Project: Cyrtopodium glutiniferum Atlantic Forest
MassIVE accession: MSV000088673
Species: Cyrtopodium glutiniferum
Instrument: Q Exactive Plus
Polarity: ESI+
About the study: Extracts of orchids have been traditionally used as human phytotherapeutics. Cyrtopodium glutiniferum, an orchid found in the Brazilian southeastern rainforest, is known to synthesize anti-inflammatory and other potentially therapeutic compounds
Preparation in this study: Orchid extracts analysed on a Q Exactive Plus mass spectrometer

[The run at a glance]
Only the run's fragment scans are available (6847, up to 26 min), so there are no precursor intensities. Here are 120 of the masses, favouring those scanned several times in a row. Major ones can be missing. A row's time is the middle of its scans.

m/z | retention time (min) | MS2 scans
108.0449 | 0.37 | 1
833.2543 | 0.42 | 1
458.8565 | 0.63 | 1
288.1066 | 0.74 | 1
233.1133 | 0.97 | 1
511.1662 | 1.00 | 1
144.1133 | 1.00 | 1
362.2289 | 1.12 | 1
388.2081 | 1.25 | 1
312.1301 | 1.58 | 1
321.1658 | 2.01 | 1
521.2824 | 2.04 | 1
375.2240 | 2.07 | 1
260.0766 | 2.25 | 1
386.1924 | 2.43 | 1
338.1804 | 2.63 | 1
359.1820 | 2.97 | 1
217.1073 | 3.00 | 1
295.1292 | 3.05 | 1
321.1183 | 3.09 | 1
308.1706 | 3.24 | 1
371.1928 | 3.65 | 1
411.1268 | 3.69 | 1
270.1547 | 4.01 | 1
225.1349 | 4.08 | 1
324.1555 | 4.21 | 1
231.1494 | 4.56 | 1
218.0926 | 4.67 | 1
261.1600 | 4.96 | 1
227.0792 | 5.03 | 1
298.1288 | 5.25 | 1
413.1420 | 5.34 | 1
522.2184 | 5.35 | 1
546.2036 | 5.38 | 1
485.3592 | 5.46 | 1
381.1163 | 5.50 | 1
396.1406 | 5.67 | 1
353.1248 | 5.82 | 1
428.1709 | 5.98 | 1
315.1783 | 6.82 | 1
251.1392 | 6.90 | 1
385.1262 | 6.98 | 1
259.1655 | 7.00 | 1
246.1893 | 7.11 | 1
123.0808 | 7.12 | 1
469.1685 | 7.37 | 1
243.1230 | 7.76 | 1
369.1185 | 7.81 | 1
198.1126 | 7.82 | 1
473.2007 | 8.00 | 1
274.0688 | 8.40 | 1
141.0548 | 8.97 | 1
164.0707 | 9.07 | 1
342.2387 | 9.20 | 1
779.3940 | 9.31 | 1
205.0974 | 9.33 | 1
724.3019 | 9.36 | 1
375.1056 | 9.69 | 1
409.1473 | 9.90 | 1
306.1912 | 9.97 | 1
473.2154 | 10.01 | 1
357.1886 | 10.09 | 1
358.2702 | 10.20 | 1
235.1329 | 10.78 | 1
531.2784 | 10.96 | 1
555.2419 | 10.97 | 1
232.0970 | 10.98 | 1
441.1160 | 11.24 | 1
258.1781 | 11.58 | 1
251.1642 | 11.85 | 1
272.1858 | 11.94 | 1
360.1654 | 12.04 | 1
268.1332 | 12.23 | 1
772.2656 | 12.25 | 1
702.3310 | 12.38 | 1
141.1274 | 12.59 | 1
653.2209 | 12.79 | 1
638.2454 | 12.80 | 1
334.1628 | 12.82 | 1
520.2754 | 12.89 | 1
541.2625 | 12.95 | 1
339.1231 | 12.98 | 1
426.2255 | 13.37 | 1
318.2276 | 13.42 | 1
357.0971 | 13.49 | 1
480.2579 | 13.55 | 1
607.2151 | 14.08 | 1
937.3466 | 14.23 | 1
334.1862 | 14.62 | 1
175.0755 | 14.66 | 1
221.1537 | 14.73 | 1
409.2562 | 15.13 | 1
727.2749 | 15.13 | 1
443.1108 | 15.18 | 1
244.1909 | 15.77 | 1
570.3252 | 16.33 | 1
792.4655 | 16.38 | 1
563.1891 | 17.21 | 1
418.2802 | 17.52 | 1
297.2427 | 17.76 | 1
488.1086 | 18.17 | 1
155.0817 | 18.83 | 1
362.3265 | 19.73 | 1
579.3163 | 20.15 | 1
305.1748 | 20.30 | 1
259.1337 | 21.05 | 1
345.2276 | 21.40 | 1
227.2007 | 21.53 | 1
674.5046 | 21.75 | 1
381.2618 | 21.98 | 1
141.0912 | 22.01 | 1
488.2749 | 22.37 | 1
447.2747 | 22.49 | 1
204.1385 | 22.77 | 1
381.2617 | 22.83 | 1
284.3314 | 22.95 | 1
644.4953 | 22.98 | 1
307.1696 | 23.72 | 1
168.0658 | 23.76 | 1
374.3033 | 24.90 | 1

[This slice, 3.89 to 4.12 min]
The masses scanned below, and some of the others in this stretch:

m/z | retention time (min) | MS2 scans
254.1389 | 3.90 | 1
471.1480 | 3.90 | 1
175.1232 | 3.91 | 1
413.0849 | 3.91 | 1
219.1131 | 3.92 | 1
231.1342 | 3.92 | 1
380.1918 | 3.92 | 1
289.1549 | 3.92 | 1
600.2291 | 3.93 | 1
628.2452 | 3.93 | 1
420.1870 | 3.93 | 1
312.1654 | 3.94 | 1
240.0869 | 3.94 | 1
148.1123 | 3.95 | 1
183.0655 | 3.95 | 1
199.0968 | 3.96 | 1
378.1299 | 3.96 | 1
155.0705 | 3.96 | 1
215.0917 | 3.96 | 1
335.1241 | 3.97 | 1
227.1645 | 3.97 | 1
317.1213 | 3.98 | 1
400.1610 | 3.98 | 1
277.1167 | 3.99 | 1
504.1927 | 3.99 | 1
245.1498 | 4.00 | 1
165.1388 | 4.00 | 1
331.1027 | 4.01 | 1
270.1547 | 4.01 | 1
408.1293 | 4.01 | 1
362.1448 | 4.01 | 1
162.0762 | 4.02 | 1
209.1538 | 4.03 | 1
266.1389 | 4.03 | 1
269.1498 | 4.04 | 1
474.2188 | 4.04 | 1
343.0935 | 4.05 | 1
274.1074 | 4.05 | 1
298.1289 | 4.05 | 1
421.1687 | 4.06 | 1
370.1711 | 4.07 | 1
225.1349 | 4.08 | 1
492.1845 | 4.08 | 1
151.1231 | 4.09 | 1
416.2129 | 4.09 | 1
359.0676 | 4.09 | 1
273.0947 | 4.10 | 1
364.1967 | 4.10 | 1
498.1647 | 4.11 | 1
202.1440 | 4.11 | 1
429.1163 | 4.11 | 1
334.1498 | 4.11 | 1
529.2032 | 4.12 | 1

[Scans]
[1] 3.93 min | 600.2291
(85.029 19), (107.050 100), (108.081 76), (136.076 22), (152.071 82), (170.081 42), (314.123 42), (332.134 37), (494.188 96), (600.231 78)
Best ion formula, uncertain: C27H38NO14+. (p = 0.76).
Peak formulas, by exact mass:
- 85.029 = C4H5O2+
- 107.050 = C7H7O+
- 108.081 = C7H10N+
- 136.076 = C8H10NO+
- 152.071 = C8H10NO2+
- 170.081 = C8H12NO3+
- 494.188 = C20H32NO13+ (loss of C7H6O)
- 600.231 = C27H38NO14+ (precursor)

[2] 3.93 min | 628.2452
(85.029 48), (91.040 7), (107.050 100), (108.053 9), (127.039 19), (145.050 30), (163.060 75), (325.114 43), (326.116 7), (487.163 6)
C25H42NO17+; most likely C25H38O17 as [M+NH4]+. No structure assigned. (p = 0.99). Likely class: Organooxygen compounds.
Peak formulas, by exact mass:
- 85.029 = C4H5O2+
- 91.040 = C3H7O3+
- 107.050 = C7H7O+
- 127.039 = C6H7O3+
- 145.050 = C6H9O4+
- 163.060 = C6H11O5+
- 325.114 = C12H21O10+

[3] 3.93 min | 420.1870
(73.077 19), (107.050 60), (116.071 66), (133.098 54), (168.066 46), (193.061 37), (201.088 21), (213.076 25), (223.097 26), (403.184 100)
Best ion formula, uncertain: C18H30NO10+. (p = 0.59).
Peak formulas, by exact mass:
- 107.050 = C7H7O+
- 168.066 = C8H10NO3+
- 213.076 = C10H13O5+
- 223.097 = C12H15O4+ (loss of C6H15NO6)
- 403.184 = C18H29NO9+•

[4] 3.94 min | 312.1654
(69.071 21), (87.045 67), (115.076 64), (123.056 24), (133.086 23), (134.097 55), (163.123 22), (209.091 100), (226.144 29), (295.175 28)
Best ion formula, uncertain: C12H26NO8+. This scan alone may not settle the call. (p = 0.87).
Peak formulas, by exact mass:
- 69.071 = C5H9+
- 87.045 = C4H7O2+
- 115.076 = C6H11O2+ (loss of C6H15NO6)
- 133.086 = C6H13O3+ (loss of C6H13NO5)

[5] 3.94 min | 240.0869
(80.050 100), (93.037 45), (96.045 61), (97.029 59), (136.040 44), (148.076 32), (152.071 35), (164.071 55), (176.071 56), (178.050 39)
Ion formula C11H14NO5+; adduct and structure open. (p = 1.00).
Chance of each structure for C11H15NO6 [M+H-H2O]+:
- O=Cc1cccn1C1OC(CO)C(O)C(O)C1O (in silico) (0.10)
- OCC1OC(O)C(N=Cc2ccco2)C(O)C1O (0.06)
- not listed (0.84)
Peak formulas, by exact mass:
- 80.050 = C5H6N+ (loss of C6H8O5)
- 96.045 = C5H6NO+ (loss of C6H8O4)
- 97.029 = C5H5O2+ (loss of C6H9NO3)
- 136.040 = C7H6NO2+ (loss of C4H8O3)
- 148.076 = C9H10NO+ (loss of C2H4O4)
- 152.071 = C8H10NO2+ (loss of C3H4O3)
- 164.071 = C9H10NO2+ (loss of C2H4O3)
- 176.071 = C10H10NO2+ (loss of CH2O2 + H2O)
- 178.050 = C9H8NO3+ (loss of C2H6O2)

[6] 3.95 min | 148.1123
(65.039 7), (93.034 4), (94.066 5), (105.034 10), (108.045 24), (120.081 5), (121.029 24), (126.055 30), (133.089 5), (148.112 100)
Best ion formula, uncertain: C10H14N+.

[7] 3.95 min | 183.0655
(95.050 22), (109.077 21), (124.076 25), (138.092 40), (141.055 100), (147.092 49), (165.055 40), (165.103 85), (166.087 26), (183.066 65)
C9H11O4+; most likely C9H10O4 as [M+H]+. No structure assigned.

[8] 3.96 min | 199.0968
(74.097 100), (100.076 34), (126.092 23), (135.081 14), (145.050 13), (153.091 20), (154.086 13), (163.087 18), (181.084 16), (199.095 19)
Mass differences fit CH2O2 to 153.091, CH2O2 + H2O to 135.081. By mass alone: 145.050 C6H9O4+, 135.081 C9H11O+, 126.092 C7H12NO+.

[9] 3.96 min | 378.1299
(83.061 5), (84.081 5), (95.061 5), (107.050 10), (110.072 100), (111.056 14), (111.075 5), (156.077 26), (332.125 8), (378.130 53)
C17H20N3O7+; most likely C17H19N3O7 as [M+H]+. No structure assigned. (p = 1.00). Likely class: Carboxylic acids and derivatives.
Chance of each structure for C17H19N3O7 [M+H]+:
- O=C(CC(O)(Cc1ccc(O)cc1)C(=O)O)NC(Cc1cnc[nH]1)C(=O)O (in silico) (0.06)
- O=C(O)CC(O)(Cc1ccc(O)cc1)C(=O)NC(Cc1cnc[nH]1)C(=O)O (in silico) (0.04)
- not listed (0.90)
Peak formulas, by exact mass:
- 83.061 = C4H7N2+
- 84.081 = C5H10N+
- 95.061 = C5H7N2+
- 107.050 = C7H7O+
- 110.072 = C5H8N3+
- 111.056 = C5H7N2O+
- 156.077 = C6H10N3O2+
- 332.125 = C16H18N3O5+ (loss of CH2O2)
- 378.130 = C17H20N3O7+ (precursor)

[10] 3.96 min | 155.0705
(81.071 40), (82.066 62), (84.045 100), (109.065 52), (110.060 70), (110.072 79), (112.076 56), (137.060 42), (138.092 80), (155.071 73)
Mass differences fit H2O to 137.060, CH2O2 to 109.065, C2H2O3 to 81.071. By mass alone: 110.072 C5H8N3+, 110.060 C6H8NO+, 109.065 C7H9O+, 84.045 C4H6NO+, 82.066 C5H8N+, 81.071 C6H9+.

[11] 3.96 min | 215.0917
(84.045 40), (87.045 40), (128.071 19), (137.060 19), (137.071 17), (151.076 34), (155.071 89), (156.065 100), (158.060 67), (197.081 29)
Best ion formula, uncertain: C10H15O5+. Some main peaks are unassigned, so the spectrum may be mixed.

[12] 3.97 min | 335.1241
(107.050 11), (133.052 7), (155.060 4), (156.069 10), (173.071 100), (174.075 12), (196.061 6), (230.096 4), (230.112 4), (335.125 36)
C16H19N2O6+; most likely C16H18N2O6 as [M+H]+. No structure assigned. (p = 0.88).
Chance of each structure for C16H18N2O6 [M+H]+:
- OCC1OC(ON=Cc2ccnc3ccccc23)C(O)C(O)C1O (0.27)
- OCC1OC(ON=Cc2ccc3ccccc3n2)C(O)C(O)C1O (0.05)
- not listed (0.68)
Peak formulas, by exact mass:
- 107.050 = C7H7O+
- 156.069 = C10H8N2+•
- 173.071 = C10H9N2O+ (loss of C6H10O5)
- 196.061 = C9H10NO4+ (loss of C7H9NO2)
- 335.125 = C16H19N2O6+ (precursor)

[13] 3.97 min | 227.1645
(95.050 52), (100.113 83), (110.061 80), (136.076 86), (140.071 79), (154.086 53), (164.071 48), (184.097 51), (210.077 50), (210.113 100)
By mass alone: 95.050 C6H7O+.

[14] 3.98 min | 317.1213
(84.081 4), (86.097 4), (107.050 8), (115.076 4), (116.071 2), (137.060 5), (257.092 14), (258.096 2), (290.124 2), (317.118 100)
By mass alone: 137.060 C8H9O2+, 115.076 C6H11O2+, 86.097 C5H12N+, 84.081 C5H10N+.

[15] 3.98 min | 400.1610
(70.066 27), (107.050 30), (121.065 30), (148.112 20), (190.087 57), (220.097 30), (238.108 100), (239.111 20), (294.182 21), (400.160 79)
Mass differences fit C6H10O5 to 238.108, C6H12O6 to 220.097. By mass alone: 121.065 C8H9O+, 107.050 C7H7O+.

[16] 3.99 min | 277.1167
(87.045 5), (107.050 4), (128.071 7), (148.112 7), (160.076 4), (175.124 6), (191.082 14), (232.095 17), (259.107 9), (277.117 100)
Best ion formula, uncertain: C12H18N2NaO4+. (p = 0.59).
Peak formulas, by exact mass:
- 87.045 = C4H7O2+ (loss of C8H11N2NaO2)
- 107.050 = C7H7O+ (loss of C5H11N2NaO3)
- 128.071 = C6H10NO2+ (loss of C6H8NNaO2)
- 148.112 = C10H14N+ (loss of C2H4NNaO4)
- 160.076 = C10H10NO+
- 175.124 = C11H15N2+ (loss of CH3NaO4)
- 191.082 = C10H11N2O2+
- 232.095 = C11H15NNaO3+ (loss of CH3NO)
- 259.107 = C12H16N2NaO3+ (loss of H2O)
- 277.117 = C12H18N2NaO4+ (precursor)

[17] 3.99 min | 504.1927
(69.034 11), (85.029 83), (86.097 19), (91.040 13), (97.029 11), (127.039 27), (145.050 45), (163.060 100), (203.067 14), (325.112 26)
Best ion formula, uncertain: C18H34NO15+. (p = 0.79).
Peak formulas, by exact mass:
- 69.034 = C4H5O+
- 85.029 = C4H5O2+
- 91.040 = C3H7O3+
- 97.029 = C5H5O2+
- 127.039 = C6H7O3+
- 145.050 = C6H9O4+
- 163.060 = C6H11O5+

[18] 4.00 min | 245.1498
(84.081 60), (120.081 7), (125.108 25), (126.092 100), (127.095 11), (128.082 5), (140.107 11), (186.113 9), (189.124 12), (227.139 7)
C11H21N2O4+; most likely C11H20N2O4 as [M+H]+. No structure assigned. (p = 0.98). Likely class: Carboxylic acids and derivatives.
Chance of each structure for C11H20N2O4 [M+H]+:
- CCC(=O)NC(CCCCNC(C)=O)C(=O)O (in silico) (0.12)
- not listed (0.88)
Peak formulas, by exact mass:
- 84.081 = C5H10N+ (loss of C6H11NO4)
- 120.081 = C8H10N+
- 125.108 = C7H13N2+ (loss of C4H8O4)
- 126.092 = C7H12NO+ (loss of C4H9NO3)
- 140.107 = C8H14NO+ (loss of C3H7NO3)
- 186.113 = C9H16NO3+ (loss of C2H5NO)
- 189.124 = C8H17N2O3+ (loss of C3H4O)
- 227.139 = C11H19N2O3+ (loss of H2O)

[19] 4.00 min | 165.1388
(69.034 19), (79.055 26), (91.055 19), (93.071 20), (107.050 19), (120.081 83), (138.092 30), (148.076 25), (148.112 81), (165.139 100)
C10H17N2+; most likely C10H16N2 as [M+H]+. No structure assigned. (p = 0.91).
Peak formulas, by exact mass:
- 79.055 = C6H7+ (loss of C4H10N2)
- 91.055 = C7H7+ (loss of C3H10N2)
- 93.071 = C7H9+ (loss of C3H8N2)
- 120.081 = C8H10N+ (loss of C2H7N)
- 148.112 = C10H14N+ (loss of NH3)
- 165.139 = C10H17N2+ (precursor)

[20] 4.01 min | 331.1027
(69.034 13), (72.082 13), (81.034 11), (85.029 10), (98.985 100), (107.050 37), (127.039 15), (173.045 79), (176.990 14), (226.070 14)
Best ion formula, uncertain: C14H19O9+. Another ion of the same compound would help confirm this. (p = 0.68).
Peak formulas, by exact mass:
- 69.034 = C4H5O+
- 81.034 = C5H5O+
- 85.029 = C4H5O2+
- 107.050 = C7H7O+
- 127.039 = C6H7O3+
- 173.045 = C7H9O5+ (loss of C7H10O4)

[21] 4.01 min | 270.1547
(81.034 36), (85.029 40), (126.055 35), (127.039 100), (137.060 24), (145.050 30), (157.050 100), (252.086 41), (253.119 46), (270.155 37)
By mass alone: 137.060 C8H9O2+, 85.029 C4H5O2+, 81.034 C5H5O+.

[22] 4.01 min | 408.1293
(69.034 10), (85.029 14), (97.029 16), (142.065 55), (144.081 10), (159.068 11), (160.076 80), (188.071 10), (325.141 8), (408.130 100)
C19H22NO9+; most likely C19H21NO9 as [M+H]+. No structure assigned. (p = 0.80).
Peak formulas, by exact mass:
- 69.034 = C4H5O+
- 85.029 = C4H5O2+
- 97.029 = C5H5O2+
- 142.065 = C10H8N+
- 144.081 = C10H10N+
- 159.068 = C10H9NO+•
- 160.076 = C10H10NO+
- 188.071 = C11H10NO2+
- 408.130 = C19H22NO9+ (precursor)

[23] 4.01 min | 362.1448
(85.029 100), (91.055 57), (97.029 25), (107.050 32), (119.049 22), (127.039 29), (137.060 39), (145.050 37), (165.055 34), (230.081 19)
Ion formula C15H24NO9+; adduct and structure open. (p = 1.00).
Peak formulas, by exact mass:
- 85.029 = C4H5O2+
- 91.055 = C7H7+
- 97.029 = C5H5O2+
- 107.050 = C7H7O+
- 119.049 = C8H7O+
- 127.039 = C6H7O3+
- 137.060 = C8H9O2+
- 145.050 = C6H9O4+
- 165.055 = C9H9O3+ (loss of C6H15NO6)

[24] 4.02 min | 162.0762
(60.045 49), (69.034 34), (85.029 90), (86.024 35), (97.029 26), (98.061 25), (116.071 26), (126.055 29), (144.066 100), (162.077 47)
Ion formula C6H12NO4+; adduct and structure open. (p = 1.00).
Chance of each structure:
- 2-amino-3,4,5,6-tetrahydroxyhexanal, NC(C=O)C(O)C(O)C(O)CO as [M+H-H2O]+ (0.11)
- Glucosamine, NC1C(O)OC(CO)C(O)C1O as [M+H-H2O]+ (0.05)
- 3-amino-2,3-dideoxy-scyllo-inosose, NC1CC(=O)C(O)C(O)C1O as [M+H]+ (0.03)
- not listed (0.81)
Peak formulas, by exact mass:
- 60.045 = C2H6NO+ (loss of C4H6O3)
- 69.034 = C4H5O+ (loss of C2H7NO3)
- 85.029 = C4H5O2+ (loss of C2H7NO2)
- 86.024 = C3H4NO2+ (loss of C3H8O2)
- 97.029 = C5H5O2+
- 98.061 = C5H8NO+ (loss of CH2O2 + H2O)
- 116.071 = C5H10NO2+ (loss of CH2O2)
- 126.055 = C6H8NO2+ (loss of 2 H2O)
- 144.066 = C6H10NO3+ (loss of H2O)
- 162.077 = C6H12NO4+ (precursor)

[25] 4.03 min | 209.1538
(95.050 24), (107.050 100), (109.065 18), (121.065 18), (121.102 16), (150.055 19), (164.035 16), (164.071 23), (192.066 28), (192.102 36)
By mass alone: 121.102 C9H13+, 121.065 C8H9O+, 109.065 C7H9O+, 107.050 C7H7O+, 95.050 C6H7O+.

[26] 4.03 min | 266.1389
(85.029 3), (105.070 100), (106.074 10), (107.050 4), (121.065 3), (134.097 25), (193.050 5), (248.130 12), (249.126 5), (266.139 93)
Ion formula C14H20NO4+; adduct and structure open. (p = 1.00).
Peak formulas, by exact mass:
- 105.070 = C8H9+ (loss of C6H11NO4)
- 134.097 = C9H12N+ (loss of C5H8O4)
- 193.050 = C10H9O4+ (loss of C4H11N)
- 248.130 = C14H18NO3+ (loss of H2O)
- 266.139 = C14H20NO4+ (precursor)

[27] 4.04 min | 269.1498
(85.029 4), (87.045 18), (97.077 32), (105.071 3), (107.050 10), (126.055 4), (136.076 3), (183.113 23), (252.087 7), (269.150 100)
Best ion formula, uncertain: C13H21N2O4+. (p = 0.65).
Peak formulas, by exact mass:
- 85.029 = C4H5O2+ (loss of C9H16N2O2)
- 87.045 = C4H7O2+ (loss of C9H14N2O2)
- 97.077 = C5H9N2+ (loss of C8H12O4)
- 105.071 = C8H9+ (loss of C5H12N2O4)
- 107.050 = C7H7O+ (loss of C6H14N2O3)
- 126.055 = C6H8NO2+ (loss of C7H13NO2)
- 136.076 = C8H10NO+ (loss of C5H11NO3)
- 183.113 = C9H15N2O2+ (loss of C4H6O2)
- 269.150 = C13H21N2O4+ (precursor)

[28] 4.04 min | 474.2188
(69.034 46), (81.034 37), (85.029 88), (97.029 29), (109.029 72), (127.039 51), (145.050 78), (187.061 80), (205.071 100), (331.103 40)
C18H36NO13+; most likely C18H32O13 as [M+NH4]+. No structure assigned. (p = 0.97). Likely class: Organooxygen compounds.
Peak formulas, by exact mass:
- 69.034 = C4H5O+
- 81.034 = C5H5O+
- 85.029 = C4H5O2+
- 97.029 = C5H5O2+
- 109.029 = C6H5O2+
- 127.039 = C6H7O3+
- 145.050 = C6H9O4+
- 187.061 = C8H11O5+
- 205.071 = C8H13O6+

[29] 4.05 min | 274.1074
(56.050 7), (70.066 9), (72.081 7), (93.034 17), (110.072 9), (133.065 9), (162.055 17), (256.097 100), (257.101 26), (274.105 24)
Best ion formula, uncertain: C15H16NO4+. (p = 0.77).
Peak formulas, by exact mass:
- 56.050 = C3H6N+
- 70.066 = C4H8N+
- 72.081 = C4H10N+
- 93.034 = C6H5O+ (loss of C9H11NO3)
- 133.065 = C9H9O+ (loss of C6H7NO3)
- 162.055 = C9H8NO2+ (loss of C6H8O2)
- 256.097 = C15H14NO3+ (loss of H2O)
- 274.105 = C15H16NO4+ (precursor)

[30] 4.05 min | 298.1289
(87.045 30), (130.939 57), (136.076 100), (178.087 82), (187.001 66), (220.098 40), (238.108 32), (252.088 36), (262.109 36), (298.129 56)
Ion formula C14H20NO6+; adduct and structure open. (p = 0.98).
Chance of each structure for C14H19NO6 [M+H]+:
- COc1ccc(C=NC2C(O)OC(CO)C(O)C2O)cc1 (0.12)
- not listed (0.88)
Peak formulas, by exact mass:
- 87.045 = C4H7O2+
- 136.076 = C8H10NO+ (loss of C6H10O5)
- 178.087 = C10H12NO2+ (loss of C4H8O4)
- 220.098 = C12H14NO3+ (loss of C2H6O3)
- 238.108 = C12H16NO4+ (loss of C2H4O2)
- 252.088 = C12H14NO5+ (loss of C2H6O)
- 262.109 = C14H16NO4+ (loss of 2 H2O)
- 298.129 = C14H20NO6+ (precursor)

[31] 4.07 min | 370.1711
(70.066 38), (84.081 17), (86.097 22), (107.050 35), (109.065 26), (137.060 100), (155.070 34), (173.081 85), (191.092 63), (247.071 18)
Ion formula C14H28NO10+; adduct and structure open. (p = 0.99).
Peak formulas, by exact mass:
- 107.050 = C7H7O+
- 109.065 = C7H9O+
- 137.060 = C8H9O2+
- 155.070 = C8H11O3+
- 173.081 = C8H13O4+ (loss of C6H15NO6)
- 191.092 = C8H15O5+ (loss of C6H13NO5)

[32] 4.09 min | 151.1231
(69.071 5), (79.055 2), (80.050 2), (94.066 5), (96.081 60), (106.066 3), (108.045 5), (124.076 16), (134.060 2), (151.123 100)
Ion formula C9H15N2+; adduct and structure open. (p = 0.98).
Peak formulas, by exact mass:
- 69.071 = C5H9+ (loss of C4H6N2)
- 80.050 = C5H6N+ (loss of C4H9N)
- 94.066 = C6H8N+ (loss of C3H7N)
- 96.081 = C6H10N+ (loss of C3H5N)
- 106.066 = C7H8N+ (loss of C2H7N)
- 151.123 = C9H15N2+ (precursor)

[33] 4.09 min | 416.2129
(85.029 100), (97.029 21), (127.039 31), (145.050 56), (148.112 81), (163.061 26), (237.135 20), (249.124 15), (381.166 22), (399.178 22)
Ion formula C16H34NO11+; adduct and structure open. (p = 0.99).
Peak formulas, by exact mass:
- 85.029 = C4H5O2+
- 97.029 = C5H5O2+
- 127.039 = C6H7O3+
- 145.050 = C6H9O4+
- 163.061 = C6H11O5+
- 237.135 = C10H21O6+ (loss of C6H13NO5)

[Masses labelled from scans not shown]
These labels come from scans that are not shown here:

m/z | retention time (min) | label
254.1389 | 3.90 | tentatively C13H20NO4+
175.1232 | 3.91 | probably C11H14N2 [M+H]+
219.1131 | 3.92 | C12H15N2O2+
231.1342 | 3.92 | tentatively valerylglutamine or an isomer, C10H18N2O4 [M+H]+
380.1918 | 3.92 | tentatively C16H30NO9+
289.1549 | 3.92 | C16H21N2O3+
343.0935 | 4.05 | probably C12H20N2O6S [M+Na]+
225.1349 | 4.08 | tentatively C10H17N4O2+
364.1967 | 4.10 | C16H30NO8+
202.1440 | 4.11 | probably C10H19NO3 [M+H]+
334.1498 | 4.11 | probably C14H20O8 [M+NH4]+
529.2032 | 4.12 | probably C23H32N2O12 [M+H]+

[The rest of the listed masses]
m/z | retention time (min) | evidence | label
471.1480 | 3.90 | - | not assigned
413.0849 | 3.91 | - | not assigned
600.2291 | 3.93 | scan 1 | tentatively C27H38NO14+
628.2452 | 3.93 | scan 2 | probably C25H38O17 [M+NH4]+
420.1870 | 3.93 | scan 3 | tentatively C18H30NO10+
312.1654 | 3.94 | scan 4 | tentatively C12H26NO8+
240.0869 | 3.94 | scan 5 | C11H14NO5+
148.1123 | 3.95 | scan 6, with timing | probably [M+H-NH3]+ of the molecule that gives 165.1388 (C10H16N2)
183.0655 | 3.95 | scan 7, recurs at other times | probably C9H10O4 [M+H]+ (perhaps background, or a peak's tail)
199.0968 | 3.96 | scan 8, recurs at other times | not assigned (perhaps background, or a peak's tail)
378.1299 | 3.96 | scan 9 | probably C17H19N3O7 [M+H]+
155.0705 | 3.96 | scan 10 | not assigned
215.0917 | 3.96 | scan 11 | tentatively C10H15O5+ (the spectrum may be mixed)
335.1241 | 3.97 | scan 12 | probably C16H18N2O6 [M+H]+
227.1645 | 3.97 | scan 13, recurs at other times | not assigned (perhaps background, or a peak's tail)
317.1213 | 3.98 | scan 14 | not assigned
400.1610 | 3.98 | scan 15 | not assigned
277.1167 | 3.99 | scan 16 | tentatively C12H18N2NaO4+
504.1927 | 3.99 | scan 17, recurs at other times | tentatively C18H34NO15+ (perhaps background, or a peak's tail)
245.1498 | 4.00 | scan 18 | probably C11H20N2O4 [M+H]+
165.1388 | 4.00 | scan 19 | probably C10H16N2 [M+H]+
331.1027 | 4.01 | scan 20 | tentatively C14H19O9+
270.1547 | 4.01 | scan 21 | not assigned
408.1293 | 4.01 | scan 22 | probably C19H21NO9 [M+H]+
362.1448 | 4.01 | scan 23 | C15H24NO9+
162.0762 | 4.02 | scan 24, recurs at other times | C6H12NO4+ (perhaps background, or a peak's tail)
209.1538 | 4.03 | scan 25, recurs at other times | not assigned (perhaps background, or a peak's tail)
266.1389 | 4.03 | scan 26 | C14H20NO4+
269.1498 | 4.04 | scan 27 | tentatively C13H21N2O4+
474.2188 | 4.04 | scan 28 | probably C18H32O13 [M+NH4]+
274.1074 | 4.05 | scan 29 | tentatively C15H16NO4+
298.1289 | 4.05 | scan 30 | C14H20NO6+
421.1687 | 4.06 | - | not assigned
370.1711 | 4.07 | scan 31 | C14H28NO10+
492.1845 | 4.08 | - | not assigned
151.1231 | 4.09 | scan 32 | C9H15N2+
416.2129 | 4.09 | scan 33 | C16H34NO11+
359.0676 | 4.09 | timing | probably [M+K]+ of the molecule that gives 343.0935 (C12H20N2O6S)
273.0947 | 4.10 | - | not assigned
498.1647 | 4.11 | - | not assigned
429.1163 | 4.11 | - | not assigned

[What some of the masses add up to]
- At 4.00 min, 2 masses probably come from one molecule, C10H16N2: 165.1388 [M+H]+ and 148.1123 [M+H-NH3]+.
- At 4.05 min, 2 masses probably come from one molecule, C12H20N2O6S: 343.0935 [M+Na]+ and 359.0676 [M+K]+.